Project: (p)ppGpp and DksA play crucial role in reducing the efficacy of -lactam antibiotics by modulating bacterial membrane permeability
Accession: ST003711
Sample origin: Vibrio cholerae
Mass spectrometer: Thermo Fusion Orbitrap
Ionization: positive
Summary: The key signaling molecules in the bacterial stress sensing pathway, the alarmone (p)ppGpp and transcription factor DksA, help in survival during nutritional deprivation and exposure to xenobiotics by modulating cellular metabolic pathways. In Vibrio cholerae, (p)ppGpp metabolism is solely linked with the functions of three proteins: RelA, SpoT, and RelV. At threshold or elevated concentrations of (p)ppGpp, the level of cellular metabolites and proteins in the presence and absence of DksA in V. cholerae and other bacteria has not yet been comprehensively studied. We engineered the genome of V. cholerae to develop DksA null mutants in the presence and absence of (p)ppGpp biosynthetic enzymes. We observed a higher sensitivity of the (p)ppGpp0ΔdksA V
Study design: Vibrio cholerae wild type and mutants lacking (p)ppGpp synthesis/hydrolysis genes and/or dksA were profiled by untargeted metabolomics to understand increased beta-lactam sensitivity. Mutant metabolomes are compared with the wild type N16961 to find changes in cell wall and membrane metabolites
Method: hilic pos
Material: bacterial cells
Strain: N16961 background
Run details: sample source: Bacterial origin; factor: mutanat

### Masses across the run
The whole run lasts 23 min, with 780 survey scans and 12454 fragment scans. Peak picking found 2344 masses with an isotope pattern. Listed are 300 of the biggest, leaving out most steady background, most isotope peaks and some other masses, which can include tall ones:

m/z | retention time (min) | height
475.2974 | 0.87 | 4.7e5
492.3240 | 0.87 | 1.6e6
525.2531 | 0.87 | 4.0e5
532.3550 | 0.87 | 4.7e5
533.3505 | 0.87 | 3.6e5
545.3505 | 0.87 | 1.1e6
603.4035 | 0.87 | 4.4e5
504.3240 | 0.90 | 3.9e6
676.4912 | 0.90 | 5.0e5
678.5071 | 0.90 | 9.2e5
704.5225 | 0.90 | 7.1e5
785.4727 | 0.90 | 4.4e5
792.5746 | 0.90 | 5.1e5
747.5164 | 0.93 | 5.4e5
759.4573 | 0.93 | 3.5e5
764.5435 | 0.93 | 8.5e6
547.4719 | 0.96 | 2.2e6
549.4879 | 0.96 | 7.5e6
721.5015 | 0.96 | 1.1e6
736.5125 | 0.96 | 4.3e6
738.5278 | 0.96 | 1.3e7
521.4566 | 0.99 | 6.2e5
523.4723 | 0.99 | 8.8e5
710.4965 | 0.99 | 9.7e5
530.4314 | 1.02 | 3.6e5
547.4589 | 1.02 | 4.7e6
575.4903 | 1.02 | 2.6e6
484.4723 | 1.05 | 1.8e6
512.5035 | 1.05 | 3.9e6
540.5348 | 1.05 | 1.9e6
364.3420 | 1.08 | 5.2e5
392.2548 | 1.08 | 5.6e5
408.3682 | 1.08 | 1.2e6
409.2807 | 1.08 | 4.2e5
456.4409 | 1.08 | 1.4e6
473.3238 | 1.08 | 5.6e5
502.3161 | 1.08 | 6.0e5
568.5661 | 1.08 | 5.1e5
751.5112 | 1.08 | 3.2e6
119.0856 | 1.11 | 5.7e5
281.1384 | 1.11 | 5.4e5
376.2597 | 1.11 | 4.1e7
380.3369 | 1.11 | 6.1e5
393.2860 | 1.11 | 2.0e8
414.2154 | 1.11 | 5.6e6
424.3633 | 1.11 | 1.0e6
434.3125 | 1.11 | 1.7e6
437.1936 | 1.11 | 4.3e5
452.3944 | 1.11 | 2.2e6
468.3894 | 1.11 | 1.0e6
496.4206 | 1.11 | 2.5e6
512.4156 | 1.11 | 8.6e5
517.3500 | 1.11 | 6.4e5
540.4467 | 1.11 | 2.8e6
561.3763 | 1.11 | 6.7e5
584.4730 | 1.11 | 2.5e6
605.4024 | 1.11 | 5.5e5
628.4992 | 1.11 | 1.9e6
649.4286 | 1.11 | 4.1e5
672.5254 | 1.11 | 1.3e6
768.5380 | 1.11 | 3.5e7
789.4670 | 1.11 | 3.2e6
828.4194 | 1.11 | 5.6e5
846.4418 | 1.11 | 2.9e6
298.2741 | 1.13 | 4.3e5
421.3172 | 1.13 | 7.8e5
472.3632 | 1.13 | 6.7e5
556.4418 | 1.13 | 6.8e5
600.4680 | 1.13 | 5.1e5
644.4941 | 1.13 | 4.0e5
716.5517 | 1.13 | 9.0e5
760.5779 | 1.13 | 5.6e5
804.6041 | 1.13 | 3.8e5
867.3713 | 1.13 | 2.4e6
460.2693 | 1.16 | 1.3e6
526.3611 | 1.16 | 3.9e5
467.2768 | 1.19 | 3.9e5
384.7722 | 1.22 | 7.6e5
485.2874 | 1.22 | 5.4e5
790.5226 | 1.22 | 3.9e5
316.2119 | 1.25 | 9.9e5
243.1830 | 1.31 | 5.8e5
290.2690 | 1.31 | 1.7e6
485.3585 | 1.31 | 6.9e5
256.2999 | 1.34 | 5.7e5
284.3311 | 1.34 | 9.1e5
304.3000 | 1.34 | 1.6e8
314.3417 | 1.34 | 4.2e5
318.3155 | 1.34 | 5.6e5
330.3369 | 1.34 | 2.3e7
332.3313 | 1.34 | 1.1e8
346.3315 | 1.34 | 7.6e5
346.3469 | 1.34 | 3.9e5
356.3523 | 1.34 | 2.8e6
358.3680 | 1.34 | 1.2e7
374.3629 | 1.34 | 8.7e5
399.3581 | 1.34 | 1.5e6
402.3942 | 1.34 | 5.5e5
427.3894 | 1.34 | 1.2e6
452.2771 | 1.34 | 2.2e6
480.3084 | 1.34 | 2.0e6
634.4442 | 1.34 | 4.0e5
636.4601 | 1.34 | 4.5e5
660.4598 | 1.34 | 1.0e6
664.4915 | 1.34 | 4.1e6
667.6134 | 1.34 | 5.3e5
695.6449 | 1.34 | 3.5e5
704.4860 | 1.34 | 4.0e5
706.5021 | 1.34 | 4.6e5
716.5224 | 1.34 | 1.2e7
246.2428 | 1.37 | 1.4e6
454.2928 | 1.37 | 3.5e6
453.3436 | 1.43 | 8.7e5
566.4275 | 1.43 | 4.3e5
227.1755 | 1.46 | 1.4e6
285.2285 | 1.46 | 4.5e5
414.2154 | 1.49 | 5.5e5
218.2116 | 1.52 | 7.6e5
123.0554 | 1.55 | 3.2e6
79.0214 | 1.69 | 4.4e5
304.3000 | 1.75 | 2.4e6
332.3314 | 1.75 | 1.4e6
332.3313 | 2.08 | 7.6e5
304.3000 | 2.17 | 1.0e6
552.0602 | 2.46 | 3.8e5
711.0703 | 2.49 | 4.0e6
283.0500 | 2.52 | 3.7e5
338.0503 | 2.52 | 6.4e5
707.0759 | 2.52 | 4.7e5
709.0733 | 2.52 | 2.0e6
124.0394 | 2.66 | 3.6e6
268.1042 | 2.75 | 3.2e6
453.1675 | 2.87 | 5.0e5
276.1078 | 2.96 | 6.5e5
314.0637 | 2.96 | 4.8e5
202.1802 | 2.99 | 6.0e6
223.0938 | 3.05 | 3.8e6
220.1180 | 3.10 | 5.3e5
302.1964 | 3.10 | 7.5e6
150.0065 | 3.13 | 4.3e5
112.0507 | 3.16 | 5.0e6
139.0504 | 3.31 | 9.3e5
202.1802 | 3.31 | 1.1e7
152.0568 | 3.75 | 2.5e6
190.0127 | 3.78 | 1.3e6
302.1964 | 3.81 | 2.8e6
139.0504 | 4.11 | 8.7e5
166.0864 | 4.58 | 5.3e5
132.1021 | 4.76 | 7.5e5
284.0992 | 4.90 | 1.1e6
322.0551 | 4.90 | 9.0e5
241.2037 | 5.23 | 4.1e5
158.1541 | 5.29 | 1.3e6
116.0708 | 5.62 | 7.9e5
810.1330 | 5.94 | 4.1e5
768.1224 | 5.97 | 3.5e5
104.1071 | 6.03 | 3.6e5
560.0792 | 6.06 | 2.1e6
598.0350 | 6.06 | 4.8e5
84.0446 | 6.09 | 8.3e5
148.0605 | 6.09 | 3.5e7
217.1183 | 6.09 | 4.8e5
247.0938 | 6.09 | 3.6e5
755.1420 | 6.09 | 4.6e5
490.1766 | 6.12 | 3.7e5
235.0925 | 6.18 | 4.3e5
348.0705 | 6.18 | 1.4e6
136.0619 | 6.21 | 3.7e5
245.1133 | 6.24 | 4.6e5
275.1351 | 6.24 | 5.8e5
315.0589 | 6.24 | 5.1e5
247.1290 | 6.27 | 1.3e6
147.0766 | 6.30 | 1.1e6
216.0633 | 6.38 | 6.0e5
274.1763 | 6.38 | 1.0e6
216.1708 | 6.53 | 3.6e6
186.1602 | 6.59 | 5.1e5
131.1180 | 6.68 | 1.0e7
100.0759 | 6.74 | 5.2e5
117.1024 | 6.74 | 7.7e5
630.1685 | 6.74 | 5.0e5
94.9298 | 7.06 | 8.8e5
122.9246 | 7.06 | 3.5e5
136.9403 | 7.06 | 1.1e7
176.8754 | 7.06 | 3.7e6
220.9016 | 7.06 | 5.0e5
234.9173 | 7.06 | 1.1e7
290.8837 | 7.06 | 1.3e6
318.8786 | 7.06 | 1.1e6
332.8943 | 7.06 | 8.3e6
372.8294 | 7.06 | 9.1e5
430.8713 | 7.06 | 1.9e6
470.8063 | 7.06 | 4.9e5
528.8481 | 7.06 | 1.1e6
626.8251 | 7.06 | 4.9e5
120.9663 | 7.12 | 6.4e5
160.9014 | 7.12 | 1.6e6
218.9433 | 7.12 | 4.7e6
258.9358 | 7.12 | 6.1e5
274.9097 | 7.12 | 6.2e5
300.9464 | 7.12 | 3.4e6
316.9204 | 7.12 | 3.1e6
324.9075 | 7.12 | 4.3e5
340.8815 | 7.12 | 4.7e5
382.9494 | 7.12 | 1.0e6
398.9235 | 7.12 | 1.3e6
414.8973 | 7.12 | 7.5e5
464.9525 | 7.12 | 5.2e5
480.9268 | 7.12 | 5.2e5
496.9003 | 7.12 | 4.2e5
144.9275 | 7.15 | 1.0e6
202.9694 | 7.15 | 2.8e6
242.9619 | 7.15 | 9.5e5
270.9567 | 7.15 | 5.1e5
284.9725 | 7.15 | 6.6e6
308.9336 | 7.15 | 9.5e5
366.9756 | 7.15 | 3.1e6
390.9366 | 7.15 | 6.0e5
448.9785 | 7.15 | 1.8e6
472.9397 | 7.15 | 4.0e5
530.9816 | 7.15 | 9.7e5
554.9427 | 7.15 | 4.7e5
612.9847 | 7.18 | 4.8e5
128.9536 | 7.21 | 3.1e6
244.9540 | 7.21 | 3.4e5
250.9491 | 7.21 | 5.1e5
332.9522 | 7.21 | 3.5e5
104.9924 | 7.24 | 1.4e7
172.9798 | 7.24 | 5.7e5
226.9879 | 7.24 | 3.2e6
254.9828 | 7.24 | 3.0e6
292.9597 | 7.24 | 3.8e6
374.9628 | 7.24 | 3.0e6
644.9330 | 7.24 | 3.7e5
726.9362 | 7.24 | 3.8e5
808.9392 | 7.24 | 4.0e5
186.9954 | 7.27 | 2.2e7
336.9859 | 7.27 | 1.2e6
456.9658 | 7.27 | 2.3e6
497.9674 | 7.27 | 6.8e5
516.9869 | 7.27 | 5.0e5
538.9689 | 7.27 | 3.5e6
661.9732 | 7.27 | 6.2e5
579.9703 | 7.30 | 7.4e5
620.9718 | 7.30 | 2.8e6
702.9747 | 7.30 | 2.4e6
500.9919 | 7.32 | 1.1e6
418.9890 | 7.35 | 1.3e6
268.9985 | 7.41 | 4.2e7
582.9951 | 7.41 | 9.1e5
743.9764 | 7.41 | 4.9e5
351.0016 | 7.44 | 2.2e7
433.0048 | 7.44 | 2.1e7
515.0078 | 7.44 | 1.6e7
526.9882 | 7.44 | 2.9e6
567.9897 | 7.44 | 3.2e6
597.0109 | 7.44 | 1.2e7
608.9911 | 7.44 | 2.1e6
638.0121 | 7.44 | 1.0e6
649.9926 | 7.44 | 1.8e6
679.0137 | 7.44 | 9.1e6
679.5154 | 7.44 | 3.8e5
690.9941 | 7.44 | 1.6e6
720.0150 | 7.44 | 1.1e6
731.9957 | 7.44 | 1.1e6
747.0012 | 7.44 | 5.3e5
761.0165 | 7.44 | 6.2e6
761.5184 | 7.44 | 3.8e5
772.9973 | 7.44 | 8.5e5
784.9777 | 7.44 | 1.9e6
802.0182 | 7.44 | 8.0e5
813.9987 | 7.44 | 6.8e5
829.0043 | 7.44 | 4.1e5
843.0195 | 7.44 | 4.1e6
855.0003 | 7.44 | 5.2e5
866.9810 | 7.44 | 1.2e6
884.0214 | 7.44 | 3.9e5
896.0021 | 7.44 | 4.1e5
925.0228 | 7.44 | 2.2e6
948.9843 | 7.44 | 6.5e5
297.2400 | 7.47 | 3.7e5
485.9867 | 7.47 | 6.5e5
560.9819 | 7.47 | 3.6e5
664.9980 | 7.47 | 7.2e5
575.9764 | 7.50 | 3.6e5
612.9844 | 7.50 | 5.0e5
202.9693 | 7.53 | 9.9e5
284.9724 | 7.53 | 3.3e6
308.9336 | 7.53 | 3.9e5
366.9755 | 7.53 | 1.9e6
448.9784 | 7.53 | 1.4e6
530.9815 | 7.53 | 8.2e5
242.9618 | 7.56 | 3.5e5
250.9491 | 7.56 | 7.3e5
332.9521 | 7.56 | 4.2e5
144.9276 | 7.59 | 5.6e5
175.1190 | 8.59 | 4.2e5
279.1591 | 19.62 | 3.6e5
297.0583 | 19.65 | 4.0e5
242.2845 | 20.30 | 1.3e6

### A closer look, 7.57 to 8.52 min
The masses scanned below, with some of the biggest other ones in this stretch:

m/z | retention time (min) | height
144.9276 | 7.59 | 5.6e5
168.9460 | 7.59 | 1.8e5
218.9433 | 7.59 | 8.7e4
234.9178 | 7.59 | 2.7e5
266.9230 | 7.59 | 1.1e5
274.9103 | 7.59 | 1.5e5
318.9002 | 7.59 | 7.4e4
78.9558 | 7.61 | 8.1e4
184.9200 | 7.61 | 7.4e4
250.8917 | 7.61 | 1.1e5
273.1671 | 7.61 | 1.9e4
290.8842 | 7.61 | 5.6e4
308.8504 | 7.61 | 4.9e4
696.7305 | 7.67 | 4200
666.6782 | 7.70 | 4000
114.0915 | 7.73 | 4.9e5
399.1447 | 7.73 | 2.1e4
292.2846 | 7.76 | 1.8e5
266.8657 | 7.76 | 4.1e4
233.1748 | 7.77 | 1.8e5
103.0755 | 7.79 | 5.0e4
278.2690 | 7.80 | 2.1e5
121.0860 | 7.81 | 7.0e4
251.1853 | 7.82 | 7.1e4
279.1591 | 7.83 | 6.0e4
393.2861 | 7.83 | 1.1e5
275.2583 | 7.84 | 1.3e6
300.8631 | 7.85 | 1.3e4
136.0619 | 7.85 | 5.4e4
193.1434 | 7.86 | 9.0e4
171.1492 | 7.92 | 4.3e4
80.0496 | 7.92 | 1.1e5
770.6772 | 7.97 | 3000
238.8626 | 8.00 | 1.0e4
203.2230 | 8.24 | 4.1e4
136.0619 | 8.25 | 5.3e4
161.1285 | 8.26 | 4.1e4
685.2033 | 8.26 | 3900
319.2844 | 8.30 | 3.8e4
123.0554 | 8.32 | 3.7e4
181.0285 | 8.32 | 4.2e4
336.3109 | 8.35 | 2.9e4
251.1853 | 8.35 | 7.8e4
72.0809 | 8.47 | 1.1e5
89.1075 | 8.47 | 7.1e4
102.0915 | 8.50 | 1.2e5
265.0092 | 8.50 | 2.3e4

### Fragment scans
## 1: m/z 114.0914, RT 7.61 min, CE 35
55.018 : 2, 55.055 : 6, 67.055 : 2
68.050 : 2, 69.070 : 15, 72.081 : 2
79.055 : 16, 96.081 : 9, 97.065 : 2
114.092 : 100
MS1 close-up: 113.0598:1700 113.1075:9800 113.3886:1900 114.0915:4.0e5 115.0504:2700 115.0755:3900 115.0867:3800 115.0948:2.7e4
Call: Composition C6H12NO+; not identified further. Confidence 1.00.
Peaks:
- 55.018 C3H3O+ (loss of C3H9N)
- 55.055 C4H7+ (loss of C2H5NO)
- 67.055 C5H7+ (loss of CH5NO)
- 68.050 C4H6N+ (loss of C2H6O)
- 69.070 C5H9+ (loss of CH3NO)
- 72.081 C4H10N+ (loss of C2H2O)
- 79.055 C6H7+ (loss of H2O + NH3)
- 96.081 C6H10N+ (loss of H2O)
- 97.065 C6H9O+ (loss of NH3)
- 114.092 precursor

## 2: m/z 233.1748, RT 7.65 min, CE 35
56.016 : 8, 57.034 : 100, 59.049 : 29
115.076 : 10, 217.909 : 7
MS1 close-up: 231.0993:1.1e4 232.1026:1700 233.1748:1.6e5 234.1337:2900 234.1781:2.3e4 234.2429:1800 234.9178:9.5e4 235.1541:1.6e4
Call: Ion C12H25O4+, likely [M+H]+ of C12H24O4; structure open. Confidence 0.92.
Peaks:
- 57.034 C3H5O+
- 59.049 C3H7O+
- 115.076 C6H11O2+

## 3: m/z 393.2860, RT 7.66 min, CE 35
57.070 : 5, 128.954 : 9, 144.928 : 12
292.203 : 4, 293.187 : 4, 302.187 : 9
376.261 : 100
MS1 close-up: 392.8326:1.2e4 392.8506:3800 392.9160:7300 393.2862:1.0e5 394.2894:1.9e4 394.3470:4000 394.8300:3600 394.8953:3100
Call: Ion C21H37N4O3+, likely [M+NH4]+ of C21H33N3O3; structure open. Confidence 0.75.
Structure candidates for C21H33N3O3 [M+NH4]+, most likely first:
- 35% CC(C)(C)C(=O)Nc1cc(NC(=O)C(C)(C)C)cc(NC(=O)C(C)(C)C)c1
- 65% not listed
Peaks:
- 57.070 C4H9+
- 293.187 C16H25N2O3+
- 376.261 C21H34N3O3+ (loss of NH3)

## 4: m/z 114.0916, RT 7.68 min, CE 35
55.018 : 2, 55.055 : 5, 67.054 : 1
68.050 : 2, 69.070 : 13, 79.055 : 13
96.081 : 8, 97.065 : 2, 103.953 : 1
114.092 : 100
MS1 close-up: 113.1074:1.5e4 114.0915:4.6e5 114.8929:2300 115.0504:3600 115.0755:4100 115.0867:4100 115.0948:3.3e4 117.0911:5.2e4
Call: Composition C6H12NO+; not identified further. Confidence 1.00.
Peaks:
- 55.018 C3H3O+ (loss of C3H9N)
- 55.055 C4H7+ (loss of C2H5NO)
- 67.054 C5H7+ (loss of CH5NO)
- 68.050 C4H6N+ (loss of C2H6O)
- 69.070 C5H9+ (loss of CH3NO)
- 79.055 C6H7+ (loss of H2O + NH3)
- 96.081 C6H10N+ (loss of H2O)
- 97.065 C6H9O+ (loss of NH3)
- 114.092 precursor

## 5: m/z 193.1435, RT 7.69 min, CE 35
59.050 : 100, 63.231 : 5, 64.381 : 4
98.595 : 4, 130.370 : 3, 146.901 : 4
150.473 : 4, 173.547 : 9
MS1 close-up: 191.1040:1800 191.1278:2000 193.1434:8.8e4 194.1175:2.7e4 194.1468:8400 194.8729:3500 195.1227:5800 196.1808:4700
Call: Composition C9H21O4+; not identified further. This scan alone may not settle the call. Confidence 0.96.
Peaks:
- 59.050 C3H7O+

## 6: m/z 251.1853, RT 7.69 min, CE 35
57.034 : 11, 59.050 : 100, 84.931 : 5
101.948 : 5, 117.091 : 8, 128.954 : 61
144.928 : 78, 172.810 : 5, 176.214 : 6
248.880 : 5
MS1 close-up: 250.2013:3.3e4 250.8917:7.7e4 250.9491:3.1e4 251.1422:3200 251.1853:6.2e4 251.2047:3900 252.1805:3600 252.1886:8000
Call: Ion C12H27O5+, likely [M+H]+ of C12H26O5; structure open. Much of the strong signal is not assigned to this ion. The spectrum may be mixed.

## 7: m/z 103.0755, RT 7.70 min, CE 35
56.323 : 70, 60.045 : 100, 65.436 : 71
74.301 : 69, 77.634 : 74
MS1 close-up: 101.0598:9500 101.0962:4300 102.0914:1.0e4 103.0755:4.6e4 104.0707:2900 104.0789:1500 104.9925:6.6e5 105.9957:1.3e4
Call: Composition C5H11O2+; not identified further. This scan alone may not settle the call. Much of the strong signal is not assigned to this ion.

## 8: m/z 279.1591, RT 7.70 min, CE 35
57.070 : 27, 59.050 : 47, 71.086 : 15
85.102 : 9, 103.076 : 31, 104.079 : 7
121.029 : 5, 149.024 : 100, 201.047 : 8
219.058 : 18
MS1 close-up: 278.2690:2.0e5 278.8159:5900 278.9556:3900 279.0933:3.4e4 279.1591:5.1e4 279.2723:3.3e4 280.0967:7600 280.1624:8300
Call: Composition C16H23O4+; not identified further. Confidence 1.00.
Structure candidates for C16H22O4 [M+H]+, most likely first:
- 21% Octyl hydrogen phthalate, CCCCCCCCOC(=O)c1ccccc1C(=O)O
- 6% Diisobutyl phthalate, CC(C)COC(=O)c1ccccc1C(=O)OCC(C)C
- 5% Dibutyl phthalate, CCCCOC(=O)c1ccccc1C(=O)OCCCC
- 68% not listed
Peaks:
- 57.070 C4H9+
- 59.050 C3H7O+
- 71.086 C5H11+
- 85.102 C6H13+
- 103.076 C5H11O2+
- 121.029 C7H5O2+
- 149.024 C8H5O3+

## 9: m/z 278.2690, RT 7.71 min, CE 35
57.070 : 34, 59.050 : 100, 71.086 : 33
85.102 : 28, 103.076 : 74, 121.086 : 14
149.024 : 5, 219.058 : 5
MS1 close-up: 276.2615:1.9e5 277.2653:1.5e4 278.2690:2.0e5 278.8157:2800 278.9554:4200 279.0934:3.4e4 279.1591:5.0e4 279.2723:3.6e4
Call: Tentatively 1-[2-(2-methoxyethoxy)ethoxy]decane, CCCCCCCCCCOCCOCCOC or a related isomer (C15H32O3, [M+NH4]+). Confidence 0.52.
Peaks:
- 57.070 C4H9+
- 59.050 C3H7O+
- 71.086 C5H11+
- 85.102 C6H13+
- 103.076 C5H11O2+
- 121.086 C5H13O3+

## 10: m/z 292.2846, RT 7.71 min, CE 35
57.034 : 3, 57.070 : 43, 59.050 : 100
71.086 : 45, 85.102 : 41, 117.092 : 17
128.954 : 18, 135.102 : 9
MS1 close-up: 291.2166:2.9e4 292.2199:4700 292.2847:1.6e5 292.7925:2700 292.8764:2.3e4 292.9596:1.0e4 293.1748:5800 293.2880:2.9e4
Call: Ion C16H38NO3+, likely [M+NH4]+ of C16H34O3; structure open. Confidence 0.95.
Peaks:
- 57.070 C4H9+
- 59.050 C3H7O+
- 71.086 C5H11+
- 85.102 C6H13+
- 117.092 C6H13O2+
- 135.102 C6H15O3+

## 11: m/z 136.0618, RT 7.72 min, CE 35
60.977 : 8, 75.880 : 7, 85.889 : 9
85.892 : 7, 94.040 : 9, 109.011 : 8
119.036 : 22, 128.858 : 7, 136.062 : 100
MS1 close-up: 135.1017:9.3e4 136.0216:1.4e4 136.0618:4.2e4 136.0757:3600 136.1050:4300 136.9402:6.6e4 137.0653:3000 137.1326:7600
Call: Composition C5H6N5+; not identified further.

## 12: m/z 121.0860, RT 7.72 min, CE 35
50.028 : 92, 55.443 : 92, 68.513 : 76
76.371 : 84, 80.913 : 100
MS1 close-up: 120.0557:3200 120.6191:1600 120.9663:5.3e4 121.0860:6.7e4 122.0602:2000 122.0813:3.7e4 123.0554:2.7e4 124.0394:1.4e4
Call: Tentative composition C5H13O3+. This scan alone may not settle the call. Much of the strong signal is not assigned to this ion.

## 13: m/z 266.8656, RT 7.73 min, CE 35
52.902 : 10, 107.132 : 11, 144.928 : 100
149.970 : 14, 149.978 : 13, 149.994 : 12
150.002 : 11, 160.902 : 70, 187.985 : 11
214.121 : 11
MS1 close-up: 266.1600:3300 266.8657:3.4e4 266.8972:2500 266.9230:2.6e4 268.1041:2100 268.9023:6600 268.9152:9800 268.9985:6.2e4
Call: Reads as inorganic or metal-containing ion. Confidence 0.80.

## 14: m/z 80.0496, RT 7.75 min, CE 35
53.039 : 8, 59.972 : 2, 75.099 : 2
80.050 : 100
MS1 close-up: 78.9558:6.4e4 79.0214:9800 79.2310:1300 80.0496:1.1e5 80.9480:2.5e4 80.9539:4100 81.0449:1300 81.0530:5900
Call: Composition C5H6N+; not identified further. Confidence 1.00.
Peaks:
- 53.039 C4H5+ (loss of HCN)
- 80.050 precursor

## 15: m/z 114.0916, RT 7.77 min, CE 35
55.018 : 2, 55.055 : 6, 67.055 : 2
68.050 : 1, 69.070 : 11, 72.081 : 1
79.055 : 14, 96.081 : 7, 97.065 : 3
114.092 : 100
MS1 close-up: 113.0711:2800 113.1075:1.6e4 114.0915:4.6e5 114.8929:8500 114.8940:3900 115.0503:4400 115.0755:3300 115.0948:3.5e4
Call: Composition C6H12NO+; not identified further. Confidence 1.00.
Peaks:
- 55.018 C3H3O+ (loss of C3H9N)
- 55.055 C4H7+ (loss of C2H5NO)
- 67.055 C5H7+ (loss of CH5NO)
- 68.050 C4H6N+ (loss of C2H6O)
- 69.070 C5H9+ (loss of CH3NO)
- 72.081 C4H10N+ (loss of C2H2O)
- 79.055 C6H7+ (loss of H2O + NH3)
- 96.081 C6H10N+ (loss of H2O)
- 97.065 C6H9O+ (loss of NH3)
- 114.092 precursor

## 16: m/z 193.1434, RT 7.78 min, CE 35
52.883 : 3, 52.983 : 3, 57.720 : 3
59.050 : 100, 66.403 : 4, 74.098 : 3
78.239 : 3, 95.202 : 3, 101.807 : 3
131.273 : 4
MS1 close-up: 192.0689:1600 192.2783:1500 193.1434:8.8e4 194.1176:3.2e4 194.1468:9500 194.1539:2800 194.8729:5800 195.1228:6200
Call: Composition C9H21O4+; not identified further. Confidence 0.97.
Peaks:
- 59.050 C3H7O+

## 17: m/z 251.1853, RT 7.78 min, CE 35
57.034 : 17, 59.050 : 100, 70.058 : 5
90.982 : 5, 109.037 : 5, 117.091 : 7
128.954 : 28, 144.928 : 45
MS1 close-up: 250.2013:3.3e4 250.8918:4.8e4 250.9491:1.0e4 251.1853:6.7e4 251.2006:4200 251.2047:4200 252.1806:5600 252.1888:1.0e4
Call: Ion C12H27O5+, likely [M+H]+ of C12H26O5; structure open. Confidence 0.97.
Structure candidates for C12H26O5 [M+H]+, most likely first:
- 45% Tetrapropylene glycol, CC(O)COC(C)COC(C)COC(C)CO
- 7% CC(O)COC(C)COCC(C)OCC(C)O
- 6% 3-[3-[3-(3-hydroxypropoxy)propoxy]propoxy]propan-1-ol, OCCCOCCCOCCCOCCCO
- 42% not listed
Peaks:
- 57.034 C3H5O+
- 59.050 C3H7O+
- 117.091 C6H13O2+

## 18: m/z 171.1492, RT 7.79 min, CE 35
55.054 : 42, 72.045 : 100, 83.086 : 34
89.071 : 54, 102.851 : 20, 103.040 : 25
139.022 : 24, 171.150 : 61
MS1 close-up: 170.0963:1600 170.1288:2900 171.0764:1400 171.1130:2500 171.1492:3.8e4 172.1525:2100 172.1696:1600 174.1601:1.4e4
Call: Ion C9H19N2O+, likely [M+H]+ of C9H18N2O; structure open. Confidence 0.96.
Structure candidates for C9H18N2O [M+H]+, most likely first:
- 25% 3-Cyclohexyl-1,1-dimethylurea, CN(C)C(=O)NC1CCCCC1
- 75% not listed
Peaks:
- 55.054 C4H7+
- 72.045 C3H6NO+ (loss of C6H13N)
- 83.086 C6H11+ (loss of C3H8N2O)
- 89.071 C3H9N2O+ (loss of C6H10)
- 171.150 precursor

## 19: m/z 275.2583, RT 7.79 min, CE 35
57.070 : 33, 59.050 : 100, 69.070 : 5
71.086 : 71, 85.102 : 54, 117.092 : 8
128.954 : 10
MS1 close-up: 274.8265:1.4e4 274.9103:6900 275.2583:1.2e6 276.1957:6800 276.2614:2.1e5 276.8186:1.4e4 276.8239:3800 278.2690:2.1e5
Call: Ion C16H35O3+, likely [M+H]+ of C16H34O3; structure open. Confidence 0.99.
Structure candidates for C16H34O3 [M+H]+, most likely first:
- 11% 1-(1-decoxypropan-2-yloxy)propan-2-ol, CCCCCCCCCCOCC(C)OCC(C)O
- 8% CC(C)CCCC(C)CCOCC(C)OCC(C)O (in silico)
- 81% not listed
Peaks:
- 57.070 C4H9+
- 59.050 C3H7O+
- 69.070 C5H9+
- 71.086 C5H11+
- 85.102 C6H13+
- 117.092 C6H13O2+

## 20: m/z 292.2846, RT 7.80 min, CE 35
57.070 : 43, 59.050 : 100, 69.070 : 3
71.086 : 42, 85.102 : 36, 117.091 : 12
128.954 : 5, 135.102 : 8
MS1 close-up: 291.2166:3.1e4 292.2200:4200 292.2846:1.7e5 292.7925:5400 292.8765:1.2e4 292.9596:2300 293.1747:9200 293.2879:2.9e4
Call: Ion C16H38NO3+, likely [M+NH4]+ of C16H34O3; structure open. Confidence 0.95.
Peaks:
- 57.070 C4H9+
- 59.050 C3H7O+
- 71.086 C5H11+
- 85.102 C6H13+
- 117.091 C6H13O2+
- 135.102 C6H15O3+

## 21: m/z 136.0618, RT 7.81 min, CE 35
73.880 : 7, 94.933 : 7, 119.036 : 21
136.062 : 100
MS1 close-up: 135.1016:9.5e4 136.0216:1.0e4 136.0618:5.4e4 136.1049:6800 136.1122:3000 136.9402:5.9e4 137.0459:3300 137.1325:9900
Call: Composition C5H6N5+; not identified further. Confidence 1.00.
Peaks:
- 119.036 C5H3N4+ (loss of NH3)
- 136.062 precursor

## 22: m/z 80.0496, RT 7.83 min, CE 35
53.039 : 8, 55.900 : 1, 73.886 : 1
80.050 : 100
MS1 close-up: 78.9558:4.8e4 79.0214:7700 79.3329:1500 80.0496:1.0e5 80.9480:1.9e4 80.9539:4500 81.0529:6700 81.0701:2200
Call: Composition C5H6N+; not identified further. Confidence 1.00.
Peaks:
- 53.039 C4H5+ (loss of HCN)
- 80.050 precursor

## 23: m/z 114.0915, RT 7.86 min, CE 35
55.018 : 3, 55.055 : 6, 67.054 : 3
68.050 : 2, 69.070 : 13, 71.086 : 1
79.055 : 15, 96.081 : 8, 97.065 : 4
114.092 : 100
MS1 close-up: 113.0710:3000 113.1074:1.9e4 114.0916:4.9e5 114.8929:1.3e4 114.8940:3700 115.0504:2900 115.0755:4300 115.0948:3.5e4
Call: Composition C6H12NO+; not identified further. Confidence 1.00.
Peaks:
- 55.018 C3H3O+ (loss of C3H9N)
- 55.055 C4H7+ (loss of C2H5NO)
- 67.054 C5H7+ (loss of CH5NO)
- 68.050 C4H6N+ (loss of C2H6O)
- 69.070 C5H9+ (loss of CH3NO)
- 71.086 C5H11+ (loss of HNCO)
- 79.055 C6H7+ (loss of H2O + NH3)
- 96.081 C6H10N+ (loss of H2O)
- 97.065 C6H9O+ (loss of NH3)
- 114.092 precursor

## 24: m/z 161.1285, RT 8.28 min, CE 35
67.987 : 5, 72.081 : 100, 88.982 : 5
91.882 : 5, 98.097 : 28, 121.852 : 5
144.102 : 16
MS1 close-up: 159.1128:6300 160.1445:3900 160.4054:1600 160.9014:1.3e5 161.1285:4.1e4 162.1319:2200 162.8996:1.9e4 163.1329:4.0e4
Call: Composition C7H17N2O2+; not identified further. Confidence 1.00.
Peaks:
- 72.081 C4H10N+ (loss of C3H7NO2)
- 98.097 C6H12N+ (loss of CH5NO2)
- 144.102 C7H14NO2+ (loss of NH3)

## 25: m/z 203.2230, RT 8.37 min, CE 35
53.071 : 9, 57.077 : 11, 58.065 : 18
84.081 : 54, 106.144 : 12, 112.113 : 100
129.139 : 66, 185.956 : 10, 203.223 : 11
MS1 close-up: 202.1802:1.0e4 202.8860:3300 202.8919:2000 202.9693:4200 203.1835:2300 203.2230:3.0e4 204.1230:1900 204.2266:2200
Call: [M+H]+ of C10H26N4: Spermine, NCCCNCCCCNCCCN. Confidence 0.91. Likely class: Organonitrogen compounds.
Structure candidates for C10H26N4 [M+H]+, most likely first:
- 91% Spermine, NCCCNCCCCNCCCN
- 9% not listed
Peaks:
- 58.065 C3H8N+
- 84.081 C5H10N+
- 129.139 C7H17N2+ (piece *CCCCNCCCN)
- 203.223 precursor

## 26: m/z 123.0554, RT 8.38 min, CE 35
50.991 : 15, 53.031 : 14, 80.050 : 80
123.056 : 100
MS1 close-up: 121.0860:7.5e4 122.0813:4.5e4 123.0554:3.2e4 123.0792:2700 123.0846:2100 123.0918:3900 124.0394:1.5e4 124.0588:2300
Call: Ion C6H7N2O+, likely [M+H]+ of C6H6N2O; structure open. Confidence 0.83.
Structure candidates for C6H6N2O [M+H]+, most likely first:
- 49% Nicotinamide, NC(=O)c1cccnc1
- 22% Isonicotinamide, NC(=O)c1ccncc1
- 7% 4H-pyrrolo[1,2-e][1,2,5]oxadiazine, C1=NOc2cccn2C1
- 22% not listed
Peaks:
- 80.050 C5H6N+ (loss of HNCO)
- 123.056 precursor

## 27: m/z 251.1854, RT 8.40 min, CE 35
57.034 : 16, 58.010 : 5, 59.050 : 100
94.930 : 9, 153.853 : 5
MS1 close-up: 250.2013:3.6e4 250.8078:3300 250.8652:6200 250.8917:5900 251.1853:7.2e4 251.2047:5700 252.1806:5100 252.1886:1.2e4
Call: Tentatively Tetrapropylene glycol, CC(O)COC(C)COC(C)COC(C)CO (C12H26O5, [M+H]+). Confidence 0.56.
Structure candidates for C12H26O5 [M+H]+, most likely first:
- 56% Tetrapropylene glycol, CC(O)COC(C)COC(C)COC(C)CO
- 10% CC(O)COC(C)COCC(C)OCC(C)O
- 5% CCC(O)OC(C)COCC(C)OC(O)CC
- 29% not listed
Peaks:
- 57.034 C3H5O+
- 59.050 C3H7O+

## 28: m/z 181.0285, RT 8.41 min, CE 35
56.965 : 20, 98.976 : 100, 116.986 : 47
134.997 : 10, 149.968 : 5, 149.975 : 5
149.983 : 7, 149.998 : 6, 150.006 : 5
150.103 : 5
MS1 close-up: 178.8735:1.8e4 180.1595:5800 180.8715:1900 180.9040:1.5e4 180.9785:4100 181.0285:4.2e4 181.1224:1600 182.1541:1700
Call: Reads as inorganic or metal-containing ion. Confidence 0.80.

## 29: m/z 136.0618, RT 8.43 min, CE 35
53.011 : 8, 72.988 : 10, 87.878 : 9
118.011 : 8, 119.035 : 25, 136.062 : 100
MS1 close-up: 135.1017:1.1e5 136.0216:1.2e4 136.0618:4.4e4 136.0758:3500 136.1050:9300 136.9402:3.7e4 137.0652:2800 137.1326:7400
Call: Composition C5H6N5+; not identified further.

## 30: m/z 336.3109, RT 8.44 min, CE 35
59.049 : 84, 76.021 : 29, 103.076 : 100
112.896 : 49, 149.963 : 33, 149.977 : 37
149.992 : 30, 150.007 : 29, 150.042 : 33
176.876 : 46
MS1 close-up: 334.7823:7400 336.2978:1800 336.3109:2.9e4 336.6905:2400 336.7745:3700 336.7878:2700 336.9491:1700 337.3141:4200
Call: Tentative composition C18H42NO4+. This scan alone may not settle the call. Much of the strong signal is not assigned to this ion.

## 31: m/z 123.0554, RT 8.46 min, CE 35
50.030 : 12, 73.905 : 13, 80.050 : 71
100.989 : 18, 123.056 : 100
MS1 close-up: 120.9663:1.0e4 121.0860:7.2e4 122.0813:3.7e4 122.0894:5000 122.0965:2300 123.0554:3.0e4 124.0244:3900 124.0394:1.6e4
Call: Ion C6H7N2O+, likely [M+H]+ of C6H6N2O; structure open. Confidence 0.89.
Structure candidates for C6H6N2O [M+H]+, most likely first:
- 48% Nicotinamide, NC(=O)c1cccnc1
- 18% Isonicotinamide, NC(=O)c1ccncc1
- 8% 4H-pyrrolo[1,2-e][1,2,5]oxadiazine, C1=NOc2cccn2C1
- 26% not listed
Peaks:
- 80.050 C5H6N+ (loss of HNCO)
- 123.056 precursor

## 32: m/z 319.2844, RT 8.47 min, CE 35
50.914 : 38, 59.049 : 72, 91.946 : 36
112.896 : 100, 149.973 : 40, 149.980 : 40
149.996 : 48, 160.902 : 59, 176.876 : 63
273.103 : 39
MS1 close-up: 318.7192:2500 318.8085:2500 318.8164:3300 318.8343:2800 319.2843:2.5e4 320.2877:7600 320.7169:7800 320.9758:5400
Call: Tentative composition C18H39O4+. This ion alone may not settle the call. Much of the strong signal is not assigned to this ion.

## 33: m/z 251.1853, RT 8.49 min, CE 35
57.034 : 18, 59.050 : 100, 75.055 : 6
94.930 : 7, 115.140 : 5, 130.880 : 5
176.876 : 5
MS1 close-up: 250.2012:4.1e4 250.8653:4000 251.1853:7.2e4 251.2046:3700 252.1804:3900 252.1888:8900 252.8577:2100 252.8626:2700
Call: Tentatively Tetrapropylene glycol, CC(O)COC(C)COC(C)COC(C)CO (C12H26O5, [M+H]+). Confidence 0.52.
Structure candidates for C12H26O5 [M+H]+, most likely first:
- 52% Tetrapropylene glycol, CC(O)COC(C)COC(C)COC(C)CO
- 6% CC(O)COC(C)COCC(C)OCC(C)O
- 5% 1-[2-[2-(2-hydroxypropoxy)propoxy]propoxy]propan-2-ol, CC(O)COCC(C)OCC(C)OCC(C)O
- 5% CC(O)COCC(C)OC(C)COCC(C)O
- 5% 3-[3-[3-(3-hydroxypropoxy)propoxy]propoxy]propan-1-ol, OCCCOCCCOCCCOCCCO
- 27% not listed
Peaks:
- 57.034 C3H5O+
- 59.050 C3H7O+

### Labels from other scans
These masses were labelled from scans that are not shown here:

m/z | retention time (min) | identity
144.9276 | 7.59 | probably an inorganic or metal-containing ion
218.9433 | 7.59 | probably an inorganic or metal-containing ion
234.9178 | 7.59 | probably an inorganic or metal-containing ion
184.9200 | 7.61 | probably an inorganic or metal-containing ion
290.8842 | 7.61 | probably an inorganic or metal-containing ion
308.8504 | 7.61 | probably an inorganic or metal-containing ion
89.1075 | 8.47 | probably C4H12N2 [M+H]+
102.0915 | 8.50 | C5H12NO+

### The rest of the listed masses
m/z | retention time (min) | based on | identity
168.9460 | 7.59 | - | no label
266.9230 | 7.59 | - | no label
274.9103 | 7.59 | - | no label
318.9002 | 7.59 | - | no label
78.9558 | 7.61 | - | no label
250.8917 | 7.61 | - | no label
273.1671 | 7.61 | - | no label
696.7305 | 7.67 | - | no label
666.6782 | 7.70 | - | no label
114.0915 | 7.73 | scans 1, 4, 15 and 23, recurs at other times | C6H12NO+ (perhaps background, or a peak's tail)
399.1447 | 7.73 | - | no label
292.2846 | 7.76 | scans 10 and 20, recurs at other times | probably C16H34O3 [M+NH4]+ (perhaps background, or a peak's tail)
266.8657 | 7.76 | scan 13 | probably an inorganic or metal-containing ion
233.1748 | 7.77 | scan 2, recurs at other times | probably C12H24O4 [M+H]+ (perhaps background, or a peak's tail)
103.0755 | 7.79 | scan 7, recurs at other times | probably C5H11O2+ (the spectrum may be mixed) (perhaps background, or a peak's tail)
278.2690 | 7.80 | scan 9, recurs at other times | tentatively 1-[2-(2-methoxyethoxy)ethoxy]decane or an isomer, C15H32O3 [M+NH4]+, usually a lab contaminant (perhaps background, or a peak's tail)
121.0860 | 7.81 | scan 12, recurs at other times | tentatively C5H13O3+ (the spectrum may be mixed) (perhaps background, or a peak's tail)
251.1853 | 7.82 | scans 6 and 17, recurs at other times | probably C12H26O5 [M+H]+ (the spectrum may be mixed) (perhaps background, or a peak's tail)
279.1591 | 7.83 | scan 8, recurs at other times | C16H23O4+ (perhaps background, or a peak's tail)
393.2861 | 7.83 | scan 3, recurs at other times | probably C21H33N3O3 [M+NH4]+ (perhaps background, or a peak's tail)
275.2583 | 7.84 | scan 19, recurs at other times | probably C16H34O3 [M+H]+ (perhaps background, or a peak's tail)
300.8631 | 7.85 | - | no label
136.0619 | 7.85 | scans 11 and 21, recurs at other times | probably C5H6N5+ (perhaps background, or a peak's tail)
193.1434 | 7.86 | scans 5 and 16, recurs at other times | probably C9H21O4+ (perhaps background, or a peak's tail)
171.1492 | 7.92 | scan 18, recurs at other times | probably C9H18N2O [M+H]+ (perhaps background, or a peak's tail)
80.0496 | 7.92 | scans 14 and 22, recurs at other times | C5H6N+ (perhaps background, or a peak's tail)
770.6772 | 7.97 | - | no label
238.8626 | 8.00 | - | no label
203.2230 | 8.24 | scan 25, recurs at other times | Spermine, C10H26N4 [M+H]+ (perhaps background, or a peak's tail)
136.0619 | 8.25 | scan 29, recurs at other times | probably C5H6N5+ (perhaps background, or a peak's tail)
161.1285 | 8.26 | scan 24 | C7H17N2O2+
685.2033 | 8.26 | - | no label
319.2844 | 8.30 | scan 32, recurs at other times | tentatively C18H39O4+ (the spectrum may be mixed) (perhaps background, or a peak's tail)
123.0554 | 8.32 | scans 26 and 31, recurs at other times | probably C6H6N2O [M+H]+ (perhaps background, or a peak's tail)
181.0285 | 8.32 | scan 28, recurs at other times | probably an inorganic or metal-containing ion (perhaps background, or a peak's tail)
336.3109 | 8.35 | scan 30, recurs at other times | tentatively C18H42NO4+ (the spectrum may be mixed) (perhaps background, or a peak's tail)
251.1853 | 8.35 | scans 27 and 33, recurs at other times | tentatively Tetrapropylene glycol, C12H26O5 [M+H]+, usually a lab contaminant (perhaps background, or a peak's tail)
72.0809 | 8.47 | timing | probably [M+H-NH3]+ of the molecule that gives 89.1075 (C4H12N2)
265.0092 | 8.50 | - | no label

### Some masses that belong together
- At 8.47 min, 2 masses probably come from one molecule, C4H12N2: 89.1075 [M+H]+ and 72.0809 [M+H-NH3]+.